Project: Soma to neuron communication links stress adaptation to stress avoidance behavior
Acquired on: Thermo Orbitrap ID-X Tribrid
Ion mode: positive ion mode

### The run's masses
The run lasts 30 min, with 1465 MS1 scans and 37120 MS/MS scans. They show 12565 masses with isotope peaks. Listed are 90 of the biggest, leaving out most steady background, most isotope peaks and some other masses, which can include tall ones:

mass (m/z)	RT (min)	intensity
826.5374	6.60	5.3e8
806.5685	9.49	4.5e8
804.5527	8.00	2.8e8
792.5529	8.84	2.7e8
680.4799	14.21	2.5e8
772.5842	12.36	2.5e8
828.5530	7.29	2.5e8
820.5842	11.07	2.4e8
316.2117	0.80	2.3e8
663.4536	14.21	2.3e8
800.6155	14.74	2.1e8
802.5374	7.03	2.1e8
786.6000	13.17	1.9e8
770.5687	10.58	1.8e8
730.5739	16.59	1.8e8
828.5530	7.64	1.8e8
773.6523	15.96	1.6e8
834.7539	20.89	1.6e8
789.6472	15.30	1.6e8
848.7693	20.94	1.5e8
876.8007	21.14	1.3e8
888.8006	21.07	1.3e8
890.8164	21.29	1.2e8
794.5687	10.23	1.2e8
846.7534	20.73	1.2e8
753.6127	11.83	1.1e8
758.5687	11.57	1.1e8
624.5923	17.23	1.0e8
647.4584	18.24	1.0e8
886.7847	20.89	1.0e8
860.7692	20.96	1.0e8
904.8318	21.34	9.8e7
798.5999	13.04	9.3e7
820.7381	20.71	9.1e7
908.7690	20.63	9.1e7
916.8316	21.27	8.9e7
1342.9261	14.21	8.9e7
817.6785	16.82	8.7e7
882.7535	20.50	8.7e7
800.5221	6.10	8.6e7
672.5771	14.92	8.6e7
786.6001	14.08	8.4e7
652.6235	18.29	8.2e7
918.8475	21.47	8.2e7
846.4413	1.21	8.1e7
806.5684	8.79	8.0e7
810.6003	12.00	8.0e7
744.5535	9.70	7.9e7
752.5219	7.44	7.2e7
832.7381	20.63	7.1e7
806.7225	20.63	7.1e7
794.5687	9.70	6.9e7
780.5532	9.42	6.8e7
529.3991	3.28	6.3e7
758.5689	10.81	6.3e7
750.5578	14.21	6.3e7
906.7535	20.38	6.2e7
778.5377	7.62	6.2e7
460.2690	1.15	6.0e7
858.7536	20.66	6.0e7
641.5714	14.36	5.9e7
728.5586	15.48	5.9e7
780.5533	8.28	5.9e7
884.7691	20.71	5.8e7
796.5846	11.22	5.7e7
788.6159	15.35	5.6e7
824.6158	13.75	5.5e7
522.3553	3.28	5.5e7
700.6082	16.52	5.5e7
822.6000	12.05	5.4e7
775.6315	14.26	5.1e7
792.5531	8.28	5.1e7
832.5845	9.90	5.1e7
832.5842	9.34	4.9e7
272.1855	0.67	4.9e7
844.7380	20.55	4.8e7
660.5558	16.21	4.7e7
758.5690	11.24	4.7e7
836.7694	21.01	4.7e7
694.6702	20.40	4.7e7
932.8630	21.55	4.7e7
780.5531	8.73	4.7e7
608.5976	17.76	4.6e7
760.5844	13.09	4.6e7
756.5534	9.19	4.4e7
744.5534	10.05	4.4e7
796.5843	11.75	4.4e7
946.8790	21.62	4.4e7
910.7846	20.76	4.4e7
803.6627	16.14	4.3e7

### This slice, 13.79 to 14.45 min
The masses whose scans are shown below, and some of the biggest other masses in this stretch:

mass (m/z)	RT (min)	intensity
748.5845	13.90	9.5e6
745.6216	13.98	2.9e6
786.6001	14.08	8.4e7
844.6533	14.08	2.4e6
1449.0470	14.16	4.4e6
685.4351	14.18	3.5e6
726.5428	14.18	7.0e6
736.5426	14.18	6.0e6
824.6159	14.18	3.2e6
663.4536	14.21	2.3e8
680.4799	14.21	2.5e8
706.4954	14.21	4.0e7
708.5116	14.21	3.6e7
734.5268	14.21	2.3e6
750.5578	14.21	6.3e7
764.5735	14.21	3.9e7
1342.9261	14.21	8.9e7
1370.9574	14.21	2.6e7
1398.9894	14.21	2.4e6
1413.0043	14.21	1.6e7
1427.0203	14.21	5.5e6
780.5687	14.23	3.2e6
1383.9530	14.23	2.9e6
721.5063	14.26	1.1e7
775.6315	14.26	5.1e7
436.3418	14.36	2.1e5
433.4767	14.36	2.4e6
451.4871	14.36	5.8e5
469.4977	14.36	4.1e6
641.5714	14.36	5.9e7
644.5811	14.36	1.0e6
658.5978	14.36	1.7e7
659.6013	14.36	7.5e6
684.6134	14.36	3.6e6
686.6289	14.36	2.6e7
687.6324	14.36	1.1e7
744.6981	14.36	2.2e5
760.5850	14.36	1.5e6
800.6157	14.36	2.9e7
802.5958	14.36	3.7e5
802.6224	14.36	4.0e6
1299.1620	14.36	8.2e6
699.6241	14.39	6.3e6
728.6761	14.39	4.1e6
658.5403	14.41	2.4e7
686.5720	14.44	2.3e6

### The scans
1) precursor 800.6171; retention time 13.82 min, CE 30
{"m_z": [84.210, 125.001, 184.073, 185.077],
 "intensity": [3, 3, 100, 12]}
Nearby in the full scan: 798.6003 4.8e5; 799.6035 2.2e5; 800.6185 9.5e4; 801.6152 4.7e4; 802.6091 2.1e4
Likely formula C45H86NO8P ([M+H]+, ion C45H87NO8P+). (p = 0.97).
Fragment ions: 184.073 C5H15NO4P+

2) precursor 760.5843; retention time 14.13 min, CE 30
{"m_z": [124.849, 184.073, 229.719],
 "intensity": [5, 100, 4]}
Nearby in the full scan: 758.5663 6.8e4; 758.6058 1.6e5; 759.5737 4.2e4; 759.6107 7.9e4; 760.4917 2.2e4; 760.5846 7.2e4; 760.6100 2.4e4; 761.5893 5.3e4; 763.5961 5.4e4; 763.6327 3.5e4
Likely formula C42H82NO8P ([M+H]+, ion C42H83NO8P+). (p = 0.88). Likely class: Glycerophospholipids. A better scan would help confirm this.
Fragment ions: 184.073 C5H15NO4P+

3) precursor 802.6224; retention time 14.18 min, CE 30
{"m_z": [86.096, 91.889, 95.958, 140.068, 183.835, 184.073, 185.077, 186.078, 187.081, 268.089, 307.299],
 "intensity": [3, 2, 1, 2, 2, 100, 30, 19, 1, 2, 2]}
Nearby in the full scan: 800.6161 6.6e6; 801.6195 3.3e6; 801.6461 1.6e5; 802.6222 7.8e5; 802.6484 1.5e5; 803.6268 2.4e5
Ion formula probably C45H87NO8P+.

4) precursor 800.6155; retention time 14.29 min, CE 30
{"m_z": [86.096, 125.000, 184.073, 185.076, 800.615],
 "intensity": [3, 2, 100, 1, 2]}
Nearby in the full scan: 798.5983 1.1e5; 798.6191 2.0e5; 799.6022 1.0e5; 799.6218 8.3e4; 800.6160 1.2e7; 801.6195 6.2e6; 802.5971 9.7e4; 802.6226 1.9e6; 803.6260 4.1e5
Likely formula C45H86NO8P ([M+H]+, ion C45H87NO8P+). (p = 0.98).
Fragment ions: 184.073 C5H15NO4P+ | 800.615 C45H87NO8P+ precursor

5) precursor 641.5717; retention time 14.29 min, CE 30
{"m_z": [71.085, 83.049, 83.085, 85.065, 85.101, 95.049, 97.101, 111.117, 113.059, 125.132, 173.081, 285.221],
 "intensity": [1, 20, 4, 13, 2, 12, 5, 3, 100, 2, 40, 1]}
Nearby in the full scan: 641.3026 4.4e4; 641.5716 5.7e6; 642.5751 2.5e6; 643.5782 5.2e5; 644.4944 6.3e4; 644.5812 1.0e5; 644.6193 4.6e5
Ion formula probably C39H77O6+. (p = 0.61).
Fragment ions: 83.049 C5H7O+ | 85.065 C5H9O+ | 95.049 C6H7O+ | 97.101 C7H13+ | 113.059 C6H9O2+ | 173.081 C8H13O4+

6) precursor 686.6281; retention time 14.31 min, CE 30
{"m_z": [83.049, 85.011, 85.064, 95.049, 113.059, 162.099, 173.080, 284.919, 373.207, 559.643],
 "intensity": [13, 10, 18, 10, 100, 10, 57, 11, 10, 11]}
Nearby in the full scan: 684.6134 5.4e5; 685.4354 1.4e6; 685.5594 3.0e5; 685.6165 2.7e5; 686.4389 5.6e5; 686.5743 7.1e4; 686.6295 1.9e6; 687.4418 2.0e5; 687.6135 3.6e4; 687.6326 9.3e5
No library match. Tentative formulas, best first: C41H84NO6+, score 0.75. If right, neutral C41H80O6, [M+NH4]+. Assuming C41H84NO6+: assigned product ions: 173.080 C8H13O4+, 113.059 C6H9O2+, 95.049 C6H7O+, 85.064 C5H9O+, 83.049 C5H7O+.

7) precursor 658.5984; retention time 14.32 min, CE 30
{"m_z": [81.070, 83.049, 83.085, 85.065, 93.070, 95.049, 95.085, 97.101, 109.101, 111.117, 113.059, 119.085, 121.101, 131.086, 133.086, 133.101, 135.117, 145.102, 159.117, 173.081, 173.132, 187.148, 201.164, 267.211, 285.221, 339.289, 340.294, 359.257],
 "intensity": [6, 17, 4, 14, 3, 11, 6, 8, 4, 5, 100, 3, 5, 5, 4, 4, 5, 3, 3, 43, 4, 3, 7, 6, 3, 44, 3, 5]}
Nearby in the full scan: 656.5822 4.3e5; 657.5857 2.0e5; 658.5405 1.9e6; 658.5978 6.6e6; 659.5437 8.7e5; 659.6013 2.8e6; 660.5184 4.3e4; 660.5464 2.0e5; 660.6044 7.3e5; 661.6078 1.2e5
Elutes with scan 5, and together they fit one molecule, C39H76O6, as [M+H]+ there and [M+NH4]+ here. The ion is then C39H80NO6+.
Fragment ions: 81.070 C6H9+ | 83.049 C5H7O+ | 83.085 C6H11+ | 85.065 C5H9O+ | 95.049 C6H7O+ | 95.085 C7H11+ | 97.101 C7H13+ | 111.117 C8H15+ | 113.059 C6H9O2+ | 121.101 C9H13+ | 131.086 C10H11+ | 135.117 C10H15+ | 173.081 C8H13O4+ | 201.164 C15H21+ | 339.289 C21H39O3+

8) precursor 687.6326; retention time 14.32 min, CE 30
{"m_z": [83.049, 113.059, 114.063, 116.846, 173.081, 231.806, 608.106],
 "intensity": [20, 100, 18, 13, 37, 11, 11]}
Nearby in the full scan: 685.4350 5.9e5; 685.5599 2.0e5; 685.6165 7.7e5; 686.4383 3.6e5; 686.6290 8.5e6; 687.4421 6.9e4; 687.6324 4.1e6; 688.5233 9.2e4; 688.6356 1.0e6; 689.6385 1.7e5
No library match. Formula: undetermined. By mass alone: 173.081 C8H13O4+, 113.059 C6H9O2+, 83.049 C5H7O+.

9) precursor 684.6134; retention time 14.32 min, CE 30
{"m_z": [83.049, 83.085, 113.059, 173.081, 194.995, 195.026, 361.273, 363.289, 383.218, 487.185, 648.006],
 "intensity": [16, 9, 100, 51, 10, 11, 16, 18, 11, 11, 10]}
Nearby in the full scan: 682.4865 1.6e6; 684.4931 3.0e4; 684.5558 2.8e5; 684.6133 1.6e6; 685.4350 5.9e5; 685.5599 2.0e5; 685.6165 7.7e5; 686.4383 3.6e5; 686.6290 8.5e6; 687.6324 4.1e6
Ion formula probably C41H82NO6+. A better scan would help confirm this. (p = 0.80).
Fragment ions: 83.049 C5H7O+ | 83.085 C6H11+ | 113.059 C6H9O2+ | 173.081 C8H13O4+ | 361.273 C23H37O3+ | 363.289 C23H39O3+

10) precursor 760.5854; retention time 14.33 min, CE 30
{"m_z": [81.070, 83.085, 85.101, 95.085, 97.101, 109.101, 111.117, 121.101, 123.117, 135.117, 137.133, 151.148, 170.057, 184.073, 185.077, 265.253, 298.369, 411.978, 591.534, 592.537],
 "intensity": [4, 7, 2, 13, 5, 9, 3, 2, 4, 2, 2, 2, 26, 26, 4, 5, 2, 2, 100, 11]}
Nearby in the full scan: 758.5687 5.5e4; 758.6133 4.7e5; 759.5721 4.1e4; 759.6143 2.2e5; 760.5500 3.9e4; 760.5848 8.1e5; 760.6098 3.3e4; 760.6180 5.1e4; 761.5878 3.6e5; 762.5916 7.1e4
Tentatively PE-NMe2(20:1(11Z)/15:0), CCCCCCCCC=CCCCCCCCCCC(=O)OCC(COP(=O)(O)OCCN(C)C)OC(=O)CCCCCCCCCCCCCC or a related isomer (C42H82NO8P, [M+H]+). (p = 0.52).
Candidates for C42H82NO8P [M+H]+, with the chance of each: 0.18 PE-NMe2(20:1(11Z)/15:0), CCCCCCCCC=CCCCCCCCCCC(=O)OCC(COP(=O)(O)OCCN(C)C)OC(=O)CCCCCCCCCCCCCC | 0.12 PE-NMe2(15:0/20:1(11Z)), CCCCCCCCC=CCCCCCCCCCC(=O)OC(COC(=O)CCCCCCCCCCCCCC)COP(=O)(O)OCCN(C)C | 0.04 CCCCCCCCC=CCCCCCCCC(=O)OCC(COP(=O)(O)OCCN(C)C)OC(=O)CCCCCCCCCCCCCCCC (in silico) | 0.66 not listed
Fragment ions: 83.085 C6H11+ | 95.085 C7H11+ | 97.101 C7H13+ | 109.101 C8H13+ | 123.117 C9H15+ | 170.057 C4H13NO4P+ | 184.073 C5H15NO4P+ | 265.253 C18H33O+ | 591.534 C38H71O4+

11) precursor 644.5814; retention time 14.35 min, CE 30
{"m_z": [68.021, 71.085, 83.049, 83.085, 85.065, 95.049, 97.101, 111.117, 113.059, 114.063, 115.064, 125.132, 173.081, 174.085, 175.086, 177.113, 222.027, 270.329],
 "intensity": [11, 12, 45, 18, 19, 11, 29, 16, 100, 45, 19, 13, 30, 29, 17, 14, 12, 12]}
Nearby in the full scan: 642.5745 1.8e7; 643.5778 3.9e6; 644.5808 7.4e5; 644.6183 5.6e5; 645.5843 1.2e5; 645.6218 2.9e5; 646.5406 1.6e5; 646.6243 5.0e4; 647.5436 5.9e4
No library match. Formula: undetermined. By mass alone: 173.081 C8H13O4+, 113.059 C6H9O2+, 111.117 C8H15+, 97.101 C7H13+, 95.049 C6H7O+, 85.065 C5H9O+, 83.085 C6H11+, 83.049 C5H7O+, 71.085 C5H11+.

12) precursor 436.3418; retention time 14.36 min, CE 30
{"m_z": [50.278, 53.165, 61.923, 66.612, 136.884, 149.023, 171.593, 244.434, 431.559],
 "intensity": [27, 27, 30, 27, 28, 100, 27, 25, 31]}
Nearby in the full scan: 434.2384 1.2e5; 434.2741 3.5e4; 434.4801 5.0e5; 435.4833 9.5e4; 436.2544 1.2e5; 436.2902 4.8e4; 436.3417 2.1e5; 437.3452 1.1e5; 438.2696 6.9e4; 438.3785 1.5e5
Ion formula probably C26H46NO4+. Some main peaks are unassigned, so the spectrum may be mixed.

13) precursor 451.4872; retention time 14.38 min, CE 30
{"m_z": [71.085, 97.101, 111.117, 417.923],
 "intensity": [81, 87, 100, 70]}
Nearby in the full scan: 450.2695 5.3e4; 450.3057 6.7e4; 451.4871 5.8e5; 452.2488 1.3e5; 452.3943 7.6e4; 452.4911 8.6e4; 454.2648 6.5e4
Ion formula probably C31H63O+. (p = 0.52).
Fragment ions: 71.085 C5H11+ | 97.101 C7H13+ | 111.117 C8H15+

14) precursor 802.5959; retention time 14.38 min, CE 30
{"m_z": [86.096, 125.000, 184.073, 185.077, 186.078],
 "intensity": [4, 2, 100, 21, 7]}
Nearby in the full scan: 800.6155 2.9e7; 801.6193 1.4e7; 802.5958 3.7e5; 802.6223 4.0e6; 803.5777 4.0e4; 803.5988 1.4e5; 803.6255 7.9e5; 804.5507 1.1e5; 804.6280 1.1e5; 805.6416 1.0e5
Likely formula C44H84NO9P ([M+H]+, ion C44H85NO9P+). (p = 0.86) The spectrum may be mixed.
Fragment ions: 184.073 C5H15NO4P+

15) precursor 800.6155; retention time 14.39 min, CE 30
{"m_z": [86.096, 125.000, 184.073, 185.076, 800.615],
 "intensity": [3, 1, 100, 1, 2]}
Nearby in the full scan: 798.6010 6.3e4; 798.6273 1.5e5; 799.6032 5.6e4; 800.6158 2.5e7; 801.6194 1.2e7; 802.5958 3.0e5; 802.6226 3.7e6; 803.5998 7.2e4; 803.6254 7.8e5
Likely formula C45H86NO8P ([M+H]+, ion C45H87NO8P+). (p = 0.98).
Fragment ions: 184.073 C5H15NO4P+ | 800.615 C45H87NO8P+ precursor

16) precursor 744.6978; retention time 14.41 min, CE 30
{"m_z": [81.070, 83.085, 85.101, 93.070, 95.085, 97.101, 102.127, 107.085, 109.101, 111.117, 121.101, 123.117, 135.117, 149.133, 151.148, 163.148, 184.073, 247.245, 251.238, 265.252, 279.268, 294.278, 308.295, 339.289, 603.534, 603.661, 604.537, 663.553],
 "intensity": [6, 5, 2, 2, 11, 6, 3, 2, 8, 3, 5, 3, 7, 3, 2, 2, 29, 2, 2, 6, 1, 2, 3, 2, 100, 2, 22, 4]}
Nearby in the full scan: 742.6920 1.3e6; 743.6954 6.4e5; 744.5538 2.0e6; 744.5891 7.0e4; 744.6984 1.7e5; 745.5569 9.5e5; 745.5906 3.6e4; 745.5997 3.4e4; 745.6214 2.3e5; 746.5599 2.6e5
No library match. Formula: undetermined. By mass alone: 135.117 C10H15+, 109.101 C8H13+, 97.101 C7H13+, 95.085 C7H11+, 83.085 C6H11+, 81.070 C6H9+. The spectrum may be mixed.

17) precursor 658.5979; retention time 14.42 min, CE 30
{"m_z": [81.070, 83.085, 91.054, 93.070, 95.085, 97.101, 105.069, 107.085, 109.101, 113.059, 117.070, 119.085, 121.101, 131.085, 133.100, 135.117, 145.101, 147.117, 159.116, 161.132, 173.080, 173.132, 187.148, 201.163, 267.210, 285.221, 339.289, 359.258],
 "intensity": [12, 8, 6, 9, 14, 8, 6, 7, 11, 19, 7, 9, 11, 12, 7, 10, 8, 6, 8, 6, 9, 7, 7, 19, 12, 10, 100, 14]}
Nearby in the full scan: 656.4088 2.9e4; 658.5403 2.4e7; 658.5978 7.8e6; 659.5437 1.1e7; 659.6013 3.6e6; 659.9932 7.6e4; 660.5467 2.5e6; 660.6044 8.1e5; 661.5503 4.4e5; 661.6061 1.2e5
Elutes with scan 5, and the two masses fit one molecule, C39H76O6, as [M+H]+ there and [M+NH4]+ here. Without that clue: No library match. Tentative formulas, best first: C39H80NO6+, score 0.93. If right, neutral C39H76O6, [M+NH4]+. Assuming C39H80NO6+: fragments: 339.289 C21H39O3+, 285.221 C20H29O+, 267.210 C20H27+, 201.163 C15H21+, 187.148 C14H19+, 173.132 C13H17+, 173.080 C8H13O4+, 161.132 C12H17+, 159.116 C12H15+, 147.117 C11H15+, 145.101 C11H13+, 135.117 C10H15+, 133.100 C10H13+, 131.085 C10H11+, 121.101 C9H13+, 119.085 C9H11+, 117.070 C9H9+, 113.059 C6H9O2+, 109.101 C8H13+, 107.085 C8H11+, 105.069 C8H9+, 97.101 C7H13+, 95.085 C7H11+, 93.070 C7H9+, 91.054 C7H7+, 83.085 C6H11+, 81.070 C6H9+. The spectrum may be mixed.

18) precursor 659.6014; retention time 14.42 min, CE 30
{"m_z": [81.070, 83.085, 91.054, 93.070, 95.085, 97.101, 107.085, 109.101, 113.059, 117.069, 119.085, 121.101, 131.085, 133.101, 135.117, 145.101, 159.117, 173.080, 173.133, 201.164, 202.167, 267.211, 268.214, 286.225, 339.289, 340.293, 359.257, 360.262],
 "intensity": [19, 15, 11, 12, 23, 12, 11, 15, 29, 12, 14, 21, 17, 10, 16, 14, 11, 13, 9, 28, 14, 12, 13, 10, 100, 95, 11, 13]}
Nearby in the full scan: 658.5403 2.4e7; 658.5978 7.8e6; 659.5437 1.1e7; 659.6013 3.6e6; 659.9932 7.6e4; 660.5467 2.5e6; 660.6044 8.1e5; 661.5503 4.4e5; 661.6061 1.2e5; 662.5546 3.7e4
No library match. Formula: undetermined. By mass alone: 173.133 C13H17+, 173.080 C8H13O4+, 159.117 C12H15+, 145.101 C11H13+, 135.117 C10H15+, 133.101 C10H13+, 131.085 C10H11+, 121.101 C9H13+, 119.085 C9H11+, 117.069 C9H9+, 113.059 C6H9O2+, 109.101 C8H13+, 107.085 C8H11+, 97.101 C7H13+, 95.085 C7H11+, 93.070 C7H9+, 91.054 C7H7+, 83.085 C6H11+, 81.070 C6H9+. The spectrum may be mixed.

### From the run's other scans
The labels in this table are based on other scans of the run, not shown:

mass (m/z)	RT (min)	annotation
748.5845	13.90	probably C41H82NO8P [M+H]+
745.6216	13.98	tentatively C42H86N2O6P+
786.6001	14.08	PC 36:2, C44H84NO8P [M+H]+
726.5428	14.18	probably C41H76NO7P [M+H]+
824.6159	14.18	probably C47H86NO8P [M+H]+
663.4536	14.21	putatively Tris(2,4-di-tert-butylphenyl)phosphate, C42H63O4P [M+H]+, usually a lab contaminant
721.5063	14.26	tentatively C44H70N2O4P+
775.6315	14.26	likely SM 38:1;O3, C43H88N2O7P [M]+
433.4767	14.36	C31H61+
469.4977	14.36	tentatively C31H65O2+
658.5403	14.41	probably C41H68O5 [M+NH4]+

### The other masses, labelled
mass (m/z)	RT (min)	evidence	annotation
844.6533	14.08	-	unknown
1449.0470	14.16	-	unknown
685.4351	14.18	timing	probably [M+Na]+ of the molecule that gives 663.4536 (putatively Tris(2,4-di-tert-butylphenyl)phosphate), usually a lab contaminant
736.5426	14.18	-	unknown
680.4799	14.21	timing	probably [M+NH4]+ of the molecule that gives 663.4536 (putatively Tris(2,4-di-tert-butylphenyl)phosphate), usually a lab contaminant
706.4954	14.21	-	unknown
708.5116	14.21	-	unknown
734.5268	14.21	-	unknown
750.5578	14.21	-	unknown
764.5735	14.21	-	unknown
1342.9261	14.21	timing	probably [2M+NH4]+ of the molecule that gives 663.4536 (putatively Tris(2,4-di-tert-butylphenyl)phosphate), usually a lab contaminant
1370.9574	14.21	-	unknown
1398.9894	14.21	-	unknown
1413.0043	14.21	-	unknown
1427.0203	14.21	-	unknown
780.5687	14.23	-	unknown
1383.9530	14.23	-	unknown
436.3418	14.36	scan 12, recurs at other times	tentatively C26H46NO4+ (the spectrum may be mixed) (perhaps background, or a peak's tail)
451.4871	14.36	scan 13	tentatively C31H63O+
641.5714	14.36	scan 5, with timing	probably [M+H]+ of the molecule that gives 658.5978 (C39H76O6)
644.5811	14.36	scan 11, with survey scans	probably an isotope peak of 641.5714
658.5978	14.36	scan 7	probably C39H76O6 [M+NH4]+
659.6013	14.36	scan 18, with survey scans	probably an isotope peak of 658.5978
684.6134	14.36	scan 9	tentatively C41H82NO6+
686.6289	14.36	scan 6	unknown
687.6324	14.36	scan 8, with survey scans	probably an isotope peak of 686.6289
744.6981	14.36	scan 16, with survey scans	probably an isotope peak of 742.6918
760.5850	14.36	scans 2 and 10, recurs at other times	tentatively PE-NMe2(20:1(11Z)/15:0) or an isomer, C42H82NO8P [M+H]+ (perhaps background, or a peak's tail)
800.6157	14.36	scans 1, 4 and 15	probably C45H86NO8P [M+H]+
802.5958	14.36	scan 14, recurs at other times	probably C44H84NO9P [M+H]+ (the spectrum may be mixed) (perhaps background, or a peak's tail)
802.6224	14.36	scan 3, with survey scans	probably an isotope peak of 800.6157
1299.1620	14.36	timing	probably [2M+NH4]+ of the molecule that gives 658.5978 (C39H76O6)
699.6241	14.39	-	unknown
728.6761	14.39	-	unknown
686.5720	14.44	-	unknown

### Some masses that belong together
- At 14.21 min, 4 masses probably come from one molecule, putatively Tris(2,4-di-tert-butylphenyl)phosphate (C42H63O4P), usually a lab contaminant: 663.4536 [M+H]+, 685.4351 [M+Na]+, 680.4799 [M+NH4]+ and 1342.9261 [2M+NH4]+.
- At 14.36 min, 3 masses probably come from one molecule, C39H76O6: 658.5978 [M+NH4]+, 641.5714 [M+H]+ and 1299.1620 [2M+NH4]+.